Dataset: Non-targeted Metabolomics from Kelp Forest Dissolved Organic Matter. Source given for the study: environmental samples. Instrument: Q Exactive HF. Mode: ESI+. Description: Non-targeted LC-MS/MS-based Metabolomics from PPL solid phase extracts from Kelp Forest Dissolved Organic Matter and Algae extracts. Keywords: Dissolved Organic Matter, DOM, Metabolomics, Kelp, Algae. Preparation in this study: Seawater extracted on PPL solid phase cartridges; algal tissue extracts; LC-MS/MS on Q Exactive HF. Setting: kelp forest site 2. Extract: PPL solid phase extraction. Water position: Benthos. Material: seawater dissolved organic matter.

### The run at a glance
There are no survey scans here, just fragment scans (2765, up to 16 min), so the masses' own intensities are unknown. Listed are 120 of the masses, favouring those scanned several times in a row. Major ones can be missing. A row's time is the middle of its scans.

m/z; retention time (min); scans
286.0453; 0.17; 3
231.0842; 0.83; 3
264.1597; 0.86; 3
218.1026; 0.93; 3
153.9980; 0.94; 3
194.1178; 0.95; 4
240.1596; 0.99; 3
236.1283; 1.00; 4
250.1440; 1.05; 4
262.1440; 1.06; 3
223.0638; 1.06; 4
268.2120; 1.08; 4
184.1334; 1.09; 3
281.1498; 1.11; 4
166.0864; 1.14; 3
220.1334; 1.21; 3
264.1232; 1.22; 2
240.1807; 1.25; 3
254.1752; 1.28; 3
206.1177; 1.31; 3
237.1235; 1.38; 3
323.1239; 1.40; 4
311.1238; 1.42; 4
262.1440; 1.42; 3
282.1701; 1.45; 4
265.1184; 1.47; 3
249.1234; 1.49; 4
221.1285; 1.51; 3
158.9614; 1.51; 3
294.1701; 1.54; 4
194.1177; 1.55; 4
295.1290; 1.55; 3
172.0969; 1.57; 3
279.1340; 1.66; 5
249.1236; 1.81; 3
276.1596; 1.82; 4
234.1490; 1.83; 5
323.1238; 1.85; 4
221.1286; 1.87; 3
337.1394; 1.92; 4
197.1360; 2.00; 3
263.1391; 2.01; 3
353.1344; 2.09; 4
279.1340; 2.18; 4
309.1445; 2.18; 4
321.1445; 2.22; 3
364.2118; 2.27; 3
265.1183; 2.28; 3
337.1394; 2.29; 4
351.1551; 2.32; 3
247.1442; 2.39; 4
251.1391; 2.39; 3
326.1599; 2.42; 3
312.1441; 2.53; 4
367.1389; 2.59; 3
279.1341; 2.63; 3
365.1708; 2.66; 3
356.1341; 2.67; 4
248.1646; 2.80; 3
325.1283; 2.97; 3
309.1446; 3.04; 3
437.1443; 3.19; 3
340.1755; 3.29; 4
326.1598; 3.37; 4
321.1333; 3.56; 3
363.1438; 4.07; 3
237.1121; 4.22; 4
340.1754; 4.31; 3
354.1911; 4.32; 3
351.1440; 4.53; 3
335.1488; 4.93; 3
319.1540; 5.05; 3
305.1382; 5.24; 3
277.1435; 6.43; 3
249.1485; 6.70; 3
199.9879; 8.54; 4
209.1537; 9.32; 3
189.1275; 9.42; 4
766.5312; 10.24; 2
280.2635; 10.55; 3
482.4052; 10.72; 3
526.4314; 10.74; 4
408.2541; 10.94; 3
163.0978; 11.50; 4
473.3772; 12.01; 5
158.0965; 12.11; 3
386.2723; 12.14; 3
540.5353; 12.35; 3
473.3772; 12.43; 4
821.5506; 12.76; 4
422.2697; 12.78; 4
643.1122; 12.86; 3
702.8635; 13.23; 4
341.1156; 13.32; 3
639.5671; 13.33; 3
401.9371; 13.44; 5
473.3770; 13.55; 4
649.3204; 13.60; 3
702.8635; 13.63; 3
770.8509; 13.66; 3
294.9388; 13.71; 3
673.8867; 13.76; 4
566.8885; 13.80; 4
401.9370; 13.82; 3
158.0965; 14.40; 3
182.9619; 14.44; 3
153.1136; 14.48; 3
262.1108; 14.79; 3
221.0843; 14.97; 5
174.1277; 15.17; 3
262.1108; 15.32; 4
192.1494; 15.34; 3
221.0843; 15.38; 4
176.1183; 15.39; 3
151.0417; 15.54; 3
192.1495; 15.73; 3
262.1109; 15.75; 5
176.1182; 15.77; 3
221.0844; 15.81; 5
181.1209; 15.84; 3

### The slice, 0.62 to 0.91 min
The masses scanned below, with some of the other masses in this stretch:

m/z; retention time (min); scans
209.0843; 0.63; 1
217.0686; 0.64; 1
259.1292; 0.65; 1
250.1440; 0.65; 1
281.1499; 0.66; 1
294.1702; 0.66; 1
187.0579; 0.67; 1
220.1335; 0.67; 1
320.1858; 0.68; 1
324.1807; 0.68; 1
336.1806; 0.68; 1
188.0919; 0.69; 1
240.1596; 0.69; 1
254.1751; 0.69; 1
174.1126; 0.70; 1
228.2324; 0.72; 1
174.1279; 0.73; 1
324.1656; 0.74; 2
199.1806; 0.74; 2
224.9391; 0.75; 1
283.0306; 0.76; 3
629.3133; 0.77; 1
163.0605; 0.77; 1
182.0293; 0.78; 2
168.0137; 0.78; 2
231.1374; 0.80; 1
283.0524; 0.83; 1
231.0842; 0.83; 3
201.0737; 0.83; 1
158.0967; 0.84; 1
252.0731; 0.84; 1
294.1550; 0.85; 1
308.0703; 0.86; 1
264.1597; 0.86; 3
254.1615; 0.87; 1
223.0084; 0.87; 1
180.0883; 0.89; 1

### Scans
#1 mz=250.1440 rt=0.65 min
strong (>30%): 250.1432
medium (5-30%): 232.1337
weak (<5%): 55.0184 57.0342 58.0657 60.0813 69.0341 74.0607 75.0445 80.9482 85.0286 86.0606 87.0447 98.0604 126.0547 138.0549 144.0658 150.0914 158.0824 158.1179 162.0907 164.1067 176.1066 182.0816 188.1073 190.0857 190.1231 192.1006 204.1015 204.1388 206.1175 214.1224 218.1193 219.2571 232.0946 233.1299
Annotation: Ion formula C14H20NO3+; adduct and structure open.
Fragment ions:
- 250.1432 = precursor
- 232.1337 = C14H18NO2+ (H2O lost)
- 214.1224 = C14H16NO+ (2 H2O lost)
- 206.1175 = C12H16NO2+ (C2H4O lost)
- 204.1388 = C13H18NO+ (CH2O2 lost)
- 204.1015 = C12H14NO2+ (C2H6O lost)
- 190.1231 = C12H16NO+ (C2H4O2 lost)
- 188.1073 = C12H14NO+ (C2H6O2 lost)
- 182.0816 = C9H12NO3+ (C5H8 lost)
- 176.1066 = C11H14NO+ (C3H6O2 lost)
- 164.1067 = C10H14NO+ (C4H6O2 lost)
- 158.1179 = C8H16NO2+ (C6H4O lost)
- 158.0824 = C7H12NO3+ (C7H8 lost)
- 150.0914 = C9H12NO+
- 144.0658 = C6H10NO3+
- 138.0549 = C7H8NO2+
- 126.0547 = C6H8NO2+
- 98.0604 = C5H8NO+
- 87.0447 = C4H7O2+
- 86.0606 = C4H8NO+
- 85.0286 = C4H5O2+
- 75.0445 = C3H7O2+
- 74.0607 = C3H8NO+
- 69.0341 = C4H5O+
- 60.0813 = C3H10N+
- 58.0657 = C3H8N+
- 57.0342 = C3H5O+
- 55.0184 = C3H3O+

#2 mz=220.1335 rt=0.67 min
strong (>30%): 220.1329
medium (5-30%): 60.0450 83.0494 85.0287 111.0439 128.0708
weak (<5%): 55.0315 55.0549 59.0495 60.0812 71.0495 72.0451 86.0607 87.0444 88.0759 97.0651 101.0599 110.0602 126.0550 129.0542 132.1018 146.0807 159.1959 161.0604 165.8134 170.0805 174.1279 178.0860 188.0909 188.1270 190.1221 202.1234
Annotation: Tentative composition C13H18NO2+.
Fragment ions:
- 220.1329 = precursor
- 202.1234 = C13H16NO+ (H2O lost)
- 190.1221 = C12H16NO+ (CH2O lost)
- 178.0860 = C10H12NO2+ (C3H6 lost)
- 174.1279 = C12H16N+ (CH2O2 lost)
- 161.0604 = C10H9O2+ (C3H9N lost)
- 132.1018 = C6H14NO2+ (C7H4 lost)
- 128.0708 = C6H10NO2+ (C7H8 lost)
- 126.0550 = C6H8NO2+ (C7H10 lost)
- 111.0439 = C6H7O2+
- 110.0602 = C6H8NO+
- 101.0599 = C5H9O2+
- 97.0651 = C6H9O+
- 88.0759 = C4H10NO+
- 87.0444 = C4H7O2+
- 86.0607 = C4H8NO+
- 85.0287 = C4H5O2+
- 83.0494 = C5H7O+
- 72.0451 = C3H6NO+
- 71.0495 = C4H7O+
- 60.0812 = C3H10N+
- 60.0450 = C2H6NO+
- 59.0495 = C3H7O+
- 55.0549 = C4H7+

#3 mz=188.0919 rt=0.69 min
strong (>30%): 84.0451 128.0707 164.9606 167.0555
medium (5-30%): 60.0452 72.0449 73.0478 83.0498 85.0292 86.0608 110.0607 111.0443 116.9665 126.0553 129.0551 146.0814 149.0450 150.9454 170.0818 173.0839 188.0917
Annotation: Ion formula C8H14NO4+; adduct and structure open. Class: Organooxygen compounds.
Fragment ions:
- 188.0917 = precursor
- 170.0818 = C8H12NO3+ (H2O lost)
- 146.0814 = C6H12NO3+ (C2H2O lost)
- 129.0551 = C6H9O3+ (C2H5NO lost)
- 128.0707 = C6H10NO2+ (C2H4O2 lost)
- 126.0553 = C6H8NO2+ (C2H6O2 lost)
- 111.0443 = C6H7O2+ (C2H7NO2 lost)
- 110.0607 = C6H8NO+ (C2H6O3 lost)
- 86.0608 = C4H8NO+
- 85.0292 = C4H5O2+
- 84.0451 = C4H6NO+
- 83.0498 = C5H7O+
- 72.0449 = C3H6NO+
- 60.0452 = C2H6NO+

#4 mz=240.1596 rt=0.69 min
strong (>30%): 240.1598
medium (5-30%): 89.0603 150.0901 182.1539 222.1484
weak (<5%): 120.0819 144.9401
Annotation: C13H22NO3+; most likely C13H21NO3 as [M+H]+. No structure assigned.
Ranked candidates for C13H21NO3 [M+H]+:
- isoetharine, CCC(NC(C)C)C(O)c1ccc(O)c(O)c1: 0.07
- COc1c(C)cnc(CC(O)C(C)(C)O)c1C: 0.03
- none of these: 0.90
Fragment ions:
- 240.1598 = precursor
- 182.1539 = C11H20NO+ (C2H2O2 lost)
- 120.0819 = C8H10N+

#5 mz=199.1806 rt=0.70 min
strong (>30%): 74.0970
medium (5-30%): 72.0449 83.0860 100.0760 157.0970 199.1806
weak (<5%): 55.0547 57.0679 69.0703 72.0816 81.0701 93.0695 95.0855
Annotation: C11H23N2O+; most likely C11H22N2O as [M+H]+. No structure assigned. Class: Organic carbonic acids and derivatives.
Ranked candidates for C11H22N2O [M+H]+:
- 3-cyclohexyl-1,1-diethylurea, CCN(CC)C(=O)NC1CCCCC1: 0.20
- none of these: 0.80
Fragment ions:
- 199.1806 = precursor
- 100.0760 = C5H10NO+ (C6H13N lost)
- 83.0860 = C6H11+
- 74.0970 = C4H12N+
- 72.0449 = C3H6NO+

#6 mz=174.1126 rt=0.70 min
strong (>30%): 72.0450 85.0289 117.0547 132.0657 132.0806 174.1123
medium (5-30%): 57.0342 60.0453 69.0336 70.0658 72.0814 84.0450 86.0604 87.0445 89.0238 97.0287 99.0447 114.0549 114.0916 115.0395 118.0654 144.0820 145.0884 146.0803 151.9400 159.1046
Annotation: C8H16NO3+; most likely C8H15NO3 as [M+H]+. No structure assigned.
Fragment ions:
- 174.1123 = precursor
- 132.0657 = C5H10NO3+ (C3H6 lost)
- 117.0547 = C5H9O3+ (C3H7N lost)
- 115.0395 = C5H7O3+ (C3H9N lost)
- 114.0916 = C6H12NO+ (C2H4O2 lost)
- 114.0549 = C5H8NO2+ (C3H8O lost)
- 99.0447 = C5H7O2+ (C3H9NO lost)
- 97.0287 = C5H5O2+
- 89.0238 = C3H5O3+ (C5H11N lost)
- 87.0445 = C4H7O2+ (C4H9NO lost)
- 86.0604 = C4H8NO+ (C4H8O2 lost)
- 85.0289 = C4H5O2+ (C4H11NO lost)
- 84.0450 = C4H6NO+ (C4H10O2 lost)
- 72.0814 = C4H10N+
- 72.0450 = C3H6NO+
- 70.0658 = C4H8N+
- 69.0336 = C4H5O+
- 60.0453 = C2H6NO+
- 57.0342 = C3H5O+

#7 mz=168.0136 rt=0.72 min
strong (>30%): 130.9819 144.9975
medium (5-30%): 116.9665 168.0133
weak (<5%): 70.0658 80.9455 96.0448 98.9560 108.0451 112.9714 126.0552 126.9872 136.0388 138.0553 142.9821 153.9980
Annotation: Reads as inorganic or metal-containing ion. A better scan would help confirm this.

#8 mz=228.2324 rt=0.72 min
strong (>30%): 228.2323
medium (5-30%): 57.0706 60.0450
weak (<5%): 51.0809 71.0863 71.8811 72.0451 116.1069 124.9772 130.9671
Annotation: C14H30NO+; most likely C14H29NO as [M+H]+. No structure assigned.
Ranked candidates for C14H29NO [M+H]+:
- Tetradecanamide, CCCCCCCCCCCCCC(N)=O: 0.27
- none of these: 0.73
Fragment ions:
- 228.2323 = precursor
- 116.1069 = C6H14NO+
- 72.0451 = C3H6NO+
- 71.0863 = C5H11+
- 60.0450 = C2H6NO+
- 57.0706 = C4H9+

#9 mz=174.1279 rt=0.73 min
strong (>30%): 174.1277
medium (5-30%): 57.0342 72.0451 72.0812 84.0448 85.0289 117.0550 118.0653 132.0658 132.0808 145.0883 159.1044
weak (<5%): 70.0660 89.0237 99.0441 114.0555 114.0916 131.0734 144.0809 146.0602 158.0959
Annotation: Ion formula C12H16N+; adduct and structure open.

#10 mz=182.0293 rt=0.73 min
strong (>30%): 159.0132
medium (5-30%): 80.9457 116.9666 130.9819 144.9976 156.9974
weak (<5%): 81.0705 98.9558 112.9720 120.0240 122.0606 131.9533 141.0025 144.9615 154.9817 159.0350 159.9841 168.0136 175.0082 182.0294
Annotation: Reads as inorganic or metal-containing ion. A better scan would help confirm this.

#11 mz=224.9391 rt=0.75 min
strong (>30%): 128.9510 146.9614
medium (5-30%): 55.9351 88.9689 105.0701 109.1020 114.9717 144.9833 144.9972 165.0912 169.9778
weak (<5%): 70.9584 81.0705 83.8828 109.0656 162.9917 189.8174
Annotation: Reads as inorganic or metal-containing ion.

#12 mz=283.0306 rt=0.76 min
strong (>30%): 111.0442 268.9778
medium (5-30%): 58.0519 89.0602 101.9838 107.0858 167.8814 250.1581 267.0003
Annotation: No confident match or formula.

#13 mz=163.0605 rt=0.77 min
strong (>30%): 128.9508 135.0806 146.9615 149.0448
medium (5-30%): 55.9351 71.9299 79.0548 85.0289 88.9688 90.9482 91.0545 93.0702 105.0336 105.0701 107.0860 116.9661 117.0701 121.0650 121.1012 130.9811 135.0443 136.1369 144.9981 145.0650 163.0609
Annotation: Tentative composition C6H11O5+. A better scan would help confirm this. Much of the strong signal is not assigned to this ion.

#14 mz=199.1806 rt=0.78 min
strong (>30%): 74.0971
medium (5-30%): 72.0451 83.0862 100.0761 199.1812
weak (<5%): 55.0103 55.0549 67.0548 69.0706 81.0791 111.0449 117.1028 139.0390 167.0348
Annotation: C11H23N2O+; most likely C11H22N2O as [M+H]+. No structure assigned. Class: Organic carbonic acids and derivatives.
Ranked candidates for C11H22N2O [M+H]+:
- 3-cyclohexyl-1,1-diethylurea, CCN(CC)C(=O)NC1CCCCC1: 0.20
- none of these: 0.80
Fragment ions:
- 199.1812 = precursor
- 100.0761 = C5H10NO+ (C6H13N lost)
- 83.0862 = C6H11+
- 74.0971 = C4H12N+
- 72.0451 = C3H6NO+

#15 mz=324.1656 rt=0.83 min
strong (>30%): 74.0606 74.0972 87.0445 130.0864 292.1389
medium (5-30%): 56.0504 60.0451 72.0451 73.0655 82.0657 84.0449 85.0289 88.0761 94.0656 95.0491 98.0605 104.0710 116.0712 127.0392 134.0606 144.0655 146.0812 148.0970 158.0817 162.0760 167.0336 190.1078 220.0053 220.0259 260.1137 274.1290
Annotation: C13H26NO8+; most likely C13H25NO8 as [M+H]+. No structure assigned. Class: Organooxygen compounds.
Fragment ions:
- 292.1389 = C12H22NO7+ (CH4O lost)
- 274.1290 = C12H20NO6+
- 260.1137 = C11H18NO6+
- 190.1078 = C8H16NO4+
- 167.0336 = C8H7O4+
- 162.0760 = C6H12NO4+
- 158.0817 = C7H12NO3+
- 148.0970 = C6H14NO3+
- 146.0812 = C6H12NO3+
- 144.0655 = C6H10NO3+
- 134.0606 = C8H8NO+
- 130.0864 = C6H12NO2+
- 127.0392 = C6H7O3+
- 116.0712 = C5H10NO2+
- 104.0710 = C4H10NO2+
- 98.0605 = C5H8NO+
- 95.0491 = C6H7O+
- 94.0656 = C6H8N+
- 88.0761 = C4H10NO+
- 87.0445 = C4H7O2+
- 85.0289 = C4H5O2+
- 84.0449 = C4H6NO+
- 82.0657 = C5H8N+
- 74.0972 = C4H12N+
- 74.0606 = C3H8NO+
- 73.0655 = C4H9O+
- 72.0451 = C3H6NO+
- 60.0451 = C2H6NO+
- 56.0504 = C3H6N+

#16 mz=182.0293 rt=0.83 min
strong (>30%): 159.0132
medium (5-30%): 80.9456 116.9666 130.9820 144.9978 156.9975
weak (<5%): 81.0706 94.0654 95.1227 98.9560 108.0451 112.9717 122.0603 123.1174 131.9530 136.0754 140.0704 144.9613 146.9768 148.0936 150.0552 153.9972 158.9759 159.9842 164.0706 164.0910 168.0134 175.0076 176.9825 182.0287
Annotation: Reads as inorganic or metal-containing ion. A better scan would help confirm this.

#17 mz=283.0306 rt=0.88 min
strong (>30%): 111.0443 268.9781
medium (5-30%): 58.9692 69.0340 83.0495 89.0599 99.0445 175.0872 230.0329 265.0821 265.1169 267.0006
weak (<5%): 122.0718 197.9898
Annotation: Fragments with one fitting formula: 69.0340 C4H5O+.

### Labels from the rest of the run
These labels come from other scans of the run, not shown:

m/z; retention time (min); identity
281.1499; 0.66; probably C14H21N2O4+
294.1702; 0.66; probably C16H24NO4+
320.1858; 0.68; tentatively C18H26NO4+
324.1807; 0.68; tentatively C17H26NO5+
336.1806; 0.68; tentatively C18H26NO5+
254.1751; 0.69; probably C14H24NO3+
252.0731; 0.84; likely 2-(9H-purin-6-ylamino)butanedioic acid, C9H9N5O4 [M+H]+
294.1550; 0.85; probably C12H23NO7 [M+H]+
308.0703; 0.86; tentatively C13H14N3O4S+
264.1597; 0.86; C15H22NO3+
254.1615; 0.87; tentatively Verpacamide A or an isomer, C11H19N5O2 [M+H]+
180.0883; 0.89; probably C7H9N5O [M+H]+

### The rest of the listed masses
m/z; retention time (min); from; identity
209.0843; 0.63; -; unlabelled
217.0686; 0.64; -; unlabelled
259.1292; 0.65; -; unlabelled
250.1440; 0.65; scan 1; C14H20NO3+
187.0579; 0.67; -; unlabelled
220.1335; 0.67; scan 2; tentatively C13H18NO2+
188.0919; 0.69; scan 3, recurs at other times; C8H14NO4+ (perhaps background, or a peak's tail)
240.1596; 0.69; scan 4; probably C13H21NO3 [M+H]+
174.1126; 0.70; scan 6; probably C8H15NO3 [M+H]+
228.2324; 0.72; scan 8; probably C14H29NO [M+H]+
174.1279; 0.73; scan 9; probably C12H16N+
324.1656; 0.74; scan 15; probably C13H25NO8 [M+H]+
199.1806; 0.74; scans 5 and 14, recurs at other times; probably C11H22N2O [M+H]+ (perhaps background, or a peak's tail)
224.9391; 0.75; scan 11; probably an inorganic or metal-containing ion
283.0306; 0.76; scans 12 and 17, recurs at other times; unlabelled (perhaps background, or a peak's tail)
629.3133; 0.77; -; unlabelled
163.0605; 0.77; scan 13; tentatively C6H11O5+ (the spectrum may be mixed)
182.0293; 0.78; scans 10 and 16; probably an inorganic or metal-containing ion
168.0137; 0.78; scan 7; probably an inorganic or metal-containing ion
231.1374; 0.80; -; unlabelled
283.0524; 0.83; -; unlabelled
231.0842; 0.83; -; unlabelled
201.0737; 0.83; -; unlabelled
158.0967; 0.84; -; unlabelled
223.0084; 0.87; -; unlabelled